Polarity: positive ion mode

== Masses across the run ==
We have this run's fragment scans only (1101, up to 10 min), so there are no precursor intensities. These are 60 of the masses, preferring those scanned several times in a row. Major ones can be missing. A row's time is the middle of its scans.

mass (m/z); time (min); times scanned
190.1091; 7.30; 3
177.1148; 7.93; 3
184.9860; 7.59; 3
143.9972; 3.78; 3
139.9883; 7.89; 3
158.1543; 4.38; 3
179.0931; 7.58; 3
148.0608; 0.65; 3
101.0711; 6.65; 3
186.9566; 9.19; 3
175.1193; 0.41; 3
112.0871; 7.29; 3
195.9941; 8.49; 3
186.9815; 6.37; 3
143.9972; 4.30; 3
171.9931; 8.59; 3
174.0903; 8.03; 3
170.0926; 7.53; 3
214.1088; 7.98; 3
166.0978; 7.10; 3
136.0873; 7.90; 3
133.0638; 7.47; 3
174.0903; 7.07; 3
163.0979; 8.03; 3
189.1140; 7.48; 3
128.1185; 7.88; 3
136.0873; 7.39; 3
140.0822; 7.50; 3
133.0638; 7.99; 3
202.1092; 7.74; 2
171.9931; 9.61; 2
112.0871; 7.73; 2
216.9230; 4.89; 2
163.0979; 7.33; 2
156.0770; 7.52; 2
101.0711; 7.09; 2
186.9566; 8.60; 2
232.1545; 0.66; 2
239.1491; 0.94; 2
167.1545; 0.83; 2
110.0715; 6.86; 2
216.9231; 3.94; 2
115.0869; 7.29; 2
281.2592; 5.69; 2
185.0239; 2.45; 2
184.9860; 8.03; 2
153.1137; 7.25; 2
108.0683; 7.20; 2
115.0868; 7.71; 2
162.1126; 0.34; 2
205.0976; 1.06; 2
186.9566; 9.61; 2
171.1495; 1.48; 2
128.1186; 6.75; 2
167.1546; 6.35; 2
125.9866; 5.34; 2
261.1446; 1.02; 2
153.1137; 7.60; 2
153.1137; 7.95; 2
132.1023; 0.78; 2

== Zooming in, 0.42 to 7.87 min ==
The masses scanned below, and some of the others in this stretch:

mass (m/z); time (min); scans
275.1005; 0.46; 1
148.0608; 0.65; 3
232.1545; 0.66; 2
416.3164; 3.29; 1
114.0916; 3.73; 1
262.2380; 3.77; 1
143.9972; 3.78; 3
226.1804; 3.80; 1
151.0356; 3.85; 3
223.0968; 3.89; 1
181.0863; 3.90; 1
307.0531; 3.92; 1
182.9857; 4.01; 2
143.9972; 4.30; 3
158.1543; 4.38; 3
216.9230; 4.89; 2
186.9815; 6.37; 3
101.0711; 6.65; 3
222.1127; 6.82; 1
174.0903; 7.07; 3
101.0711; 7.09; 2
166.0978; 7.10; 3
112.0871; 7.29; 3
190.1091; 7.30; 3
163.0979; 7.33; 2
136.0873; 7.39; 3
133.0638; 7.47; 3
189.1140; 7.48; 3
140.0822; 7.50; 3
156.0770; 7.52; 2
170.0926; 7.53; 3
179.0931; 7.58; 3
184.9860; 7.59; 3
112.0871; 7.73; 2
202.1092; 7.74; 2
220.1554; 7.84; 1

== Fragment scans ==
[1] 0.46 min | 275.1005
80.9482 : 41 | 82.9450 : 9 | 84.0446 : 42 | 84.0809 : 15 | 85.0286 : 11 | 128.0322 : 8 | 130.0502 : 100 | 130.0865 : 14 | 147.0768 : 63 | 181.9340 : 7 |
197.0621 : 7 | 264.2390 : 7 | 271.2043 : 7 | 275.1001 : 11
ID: [M+Na]+ of C12H16N2O4; a weak lead is H-Phe-Ser-OH, NC(Cc1ccccc1)C(=O)NC(CO)C(=O)O or something close to it. Likely class: Carboxylic acids and derivatives. Another ion of the same compound would help confirm this.
Peaks: m/z 84.0446 C4H6NO+; m/z 84.0809 C5H10N+; m/z 85.0286 C4H5O2+; m/z 128.0322 C3H7NNaO3+; m/z 130.0502 C5H8NO3+; m/z 130.0865 C6H12NO2+; m/z 147.0768 C5H11N2O3+; m/z 275.1001 precursor

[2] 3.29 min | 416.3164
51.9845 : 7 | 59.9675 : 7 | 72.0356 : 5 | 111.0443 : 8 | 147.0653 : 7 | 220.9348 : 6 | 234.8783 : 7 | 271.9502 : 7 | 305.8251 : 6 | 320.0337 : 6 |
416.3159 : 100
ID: Best ion formula, uncertain: C26H42NO3+.

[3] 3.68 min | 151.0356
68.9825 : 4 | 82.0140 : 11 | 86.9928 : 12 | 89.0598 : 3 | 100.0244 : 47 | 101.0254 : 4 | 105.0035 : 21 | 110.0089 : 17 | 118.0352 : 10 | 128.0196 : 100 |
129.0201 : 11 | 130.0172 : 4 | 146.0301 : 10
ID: Likely magnesium adduct ion: MgC5H7N2O2+.

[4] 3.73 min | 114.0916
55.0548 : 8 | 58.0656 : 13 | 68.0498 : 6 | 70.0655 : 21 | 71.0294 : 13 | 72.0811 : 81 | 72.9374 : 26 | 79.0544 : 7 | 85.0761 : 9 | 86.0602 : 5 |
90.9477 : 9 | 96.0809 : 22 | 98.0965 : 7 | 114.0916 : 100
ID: C6H12NO+; most likely C6H11NO as [M+H]+. No structure assigned.
Possible structures for C6H11NO [M+H]+ (probability): 3-iminohexan-2-one, CCCC(=N)C(C)=O (8%); 2-Acetylpyrrolidine, CC(=O)C1CCCN1 (5%); 5-iminohexan-2-one, CC(=N)CCC(C)=O (3%); not listed (84%)
Peaks: m/z 55.0548 C4H7+; m/z 58.0656 C3H8N+; m/z 68.0498 C4H6N+; m/z 70.0655 C4H8N+; m/z 72.0811 C4H10N+; m/z 79.0544 C6H7+; m/z 86.0602 C4H8NO+; m/z 96.0809 C6H10N+; m/z 114.0916 precursor

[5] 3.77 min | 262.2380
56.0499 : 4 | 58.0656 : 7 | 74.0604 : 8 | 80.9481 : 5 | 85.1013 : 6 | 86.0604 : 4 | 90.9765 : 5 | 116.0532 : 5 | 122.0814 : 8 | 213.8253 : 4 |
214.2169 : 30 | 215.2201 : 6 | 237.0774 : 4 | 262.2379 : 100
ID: C14H32NO3+; most likely C14H31NO3 as [M+H]+. No structure assigned.
Possible structures (probability): 2-hydroxymyristate, CCCCCCCCCCCCC(O)C(=O)O as [M+NH4]+ (9%); 2-(dipentylamino)-2-(hydroxymethyl)propane-1,3-diol, CCCCCN(CCCCC)C(CO)(CO)CO as [M+H]+ (4%); not listed (87%)
Peaks: m/z 56.0499 C3H6N+; m/z 58.0656 C3H8N+; m/z 74.0604 C3H8NO+; m/z 85.1013 C6H13+; m/z 86.0604 C4H8NO+; m/z 122.0814 C4H12NO3+; m/z 214.2169 C13H28NO+; m/z 262.2379 precursor

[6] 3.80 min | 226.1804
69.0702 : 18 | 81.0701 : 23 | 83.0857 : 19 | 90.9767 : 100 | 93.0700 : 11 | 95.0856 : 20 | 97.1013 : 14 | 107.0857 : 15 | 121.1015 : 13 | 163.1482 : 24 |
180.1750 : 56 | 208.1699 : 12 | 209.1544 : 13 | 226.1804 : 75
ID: Best ion formula, uncertain: C13H24NO2+.
Peaks: m/z 69.0702 C5H9+; m/z 81.0701 C6H9+; m/z 83.0857 C6H11+; m/z 93.0700 C7H9+; m/z 95.0856 C7H11+; m/z 97.1013 C7H13+; m/z 107.0857 C8H11+; m/z 121.1015 C9H13+; m/z 163.1482 C12H19+; m/z 180.1750 C12H22N+; m/z 208.1699 C13H22NO+; m/z 209.1544 C13H21O2+; m/z 226.1804 precursor

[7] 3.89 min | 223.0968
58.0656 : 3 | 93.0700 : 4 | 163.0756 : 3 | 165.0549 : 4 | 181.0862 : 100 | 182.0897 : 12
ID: Ion formula C12H15O4+; adduct and structure open.
Peaks: m/z 181.0862 C10H13O3+

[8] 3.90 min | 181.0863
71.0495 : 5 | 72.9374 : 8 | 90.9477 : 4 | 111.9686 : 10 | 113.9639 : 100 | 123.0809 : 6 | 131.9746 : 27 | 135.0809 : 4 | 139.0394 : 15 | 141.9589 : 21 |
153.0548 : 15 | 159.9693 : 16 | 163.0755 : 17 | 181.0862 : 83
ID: Best ion formula, uncertain: C10H13O3+. Some main peaks are unassigned, so the spectrum may be mixed.

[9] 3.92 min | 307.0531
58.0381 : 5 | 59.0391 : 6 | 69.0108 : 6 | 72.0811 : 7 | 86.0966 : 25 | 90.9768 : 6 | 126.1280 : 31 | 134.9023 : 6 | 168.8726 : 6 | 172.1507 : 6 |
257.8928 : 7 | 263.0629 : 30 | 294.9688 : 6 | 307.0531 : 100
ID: Mass differences fit CO2 to 263.0629. Fragments with one fitting formula: 86.0966 C5H12N+, 72.0811 C4H10N+. No confident formula. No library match.

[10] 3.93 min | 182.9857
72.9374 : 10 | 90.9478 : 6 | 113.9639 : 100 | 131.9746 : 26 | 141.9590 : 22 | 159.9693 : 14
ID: Likely inorganic or metal-containing ion.

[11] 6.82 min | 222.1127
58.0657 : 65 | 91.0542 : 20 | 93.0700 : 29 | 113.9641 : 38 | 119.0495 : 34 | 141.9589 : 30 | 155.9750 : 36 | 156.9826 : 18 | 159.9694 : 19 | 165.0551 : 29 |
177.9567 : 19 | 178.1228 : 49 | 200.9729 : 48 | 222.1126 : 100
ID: Best ion formula, uncertain: C12H16NO3+.
Peaks: m/z 58.0657 C3H8N+; m/z 91.0542 C7H7+; m/z 93.0700 C7H9+; m/z 119.0495 C8H7O+; m/z 165.0551 C9H9O3+; m/z 178.1228 C11H16NO+; m/z 222.1126 precursor

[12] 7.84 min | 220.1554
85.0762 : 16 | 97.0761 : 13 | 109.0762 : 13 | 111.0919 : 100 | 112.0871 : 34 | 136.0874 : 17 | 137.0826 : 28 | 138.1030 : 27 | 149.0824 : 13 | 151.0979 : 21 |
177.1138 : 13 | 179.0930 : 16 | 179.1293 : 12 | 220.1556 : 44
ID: Best ion formula, uncertain: C11H18N5+. Another ion of the same compound would help confirm this.
Peaks: m/z 85.0762 C4H9N2+; m/z 97.0761 C5H9N2+; m/z 109.0762 C6H9N2+; m/z 111.0919 C6H11N2+; m/z 112.0871 C5H10N3+; m/z 136.0874 C7H10N3+; m/z 137.0826 C6H9N4+; m/z 138.1030 C7H12N3+; m/z 149.0824 C7H9N4+; m/z 151.0979 C7H11N4+; m/z 179.1293 C9H15N4+; m/z 220.1556 precursor

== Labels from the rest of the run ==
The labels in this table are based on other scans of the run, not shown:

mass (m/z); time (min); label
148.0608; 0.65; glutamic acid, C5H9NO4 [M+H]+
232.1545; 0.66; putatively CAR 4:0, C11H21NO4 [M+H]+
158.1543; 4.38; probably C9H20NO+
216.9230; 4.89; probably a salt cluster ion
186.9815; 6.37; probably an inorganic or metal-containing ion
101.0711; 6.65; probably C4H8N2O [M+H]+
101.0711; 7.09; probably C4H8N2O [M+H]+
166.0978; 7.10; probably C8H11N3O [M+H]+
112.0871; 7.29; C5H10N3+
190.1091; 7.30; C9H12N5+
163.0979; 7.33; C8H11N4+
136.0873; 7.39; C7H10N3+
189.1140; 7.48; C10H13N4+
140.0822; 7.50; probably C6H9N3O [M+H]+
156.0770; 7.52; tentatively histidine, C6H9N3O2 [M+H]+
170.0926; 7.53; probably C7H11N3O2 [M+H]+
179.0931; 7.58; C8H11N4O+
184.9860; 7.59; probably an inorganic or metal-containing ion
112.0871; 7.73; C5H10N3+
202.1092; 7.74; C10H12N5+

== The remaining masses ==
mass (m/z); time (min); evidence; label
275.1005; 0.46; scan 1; tentatively H-Phe-Ser-OH or an isomer, C12H16N2O4 [M+Na]+
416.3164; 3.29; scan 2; tentatively C26H42NO3+
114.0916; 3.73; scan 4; probably C6H11NO [M+H]+
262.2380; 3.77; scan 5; probably C14H31NO3 [M+H]+
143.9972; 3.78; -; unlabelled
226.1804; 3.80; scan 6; tentatively C13H24NO2+
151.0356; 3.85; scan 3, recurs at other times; probably a magnesium adduct ion (perhaps background, or a peak's tail)
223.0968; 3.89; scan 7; C12H15O4+
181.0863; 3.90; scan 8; tentatively C10H13O3+ (the spectrum may be mixed)
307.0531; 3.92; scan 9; unlabelled
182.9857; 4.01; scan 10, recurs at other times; probably an inorganic or metal-containing ion (perhaps background, or a peak's tail)
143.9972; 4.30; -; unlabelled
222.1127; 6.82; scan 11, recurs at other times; tentatively C12H16NO3+ (perhaps background, or a peak's tail)
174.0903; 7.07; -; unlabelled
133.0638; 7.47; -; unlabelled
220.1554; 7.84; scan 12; tentatively C11H18N5+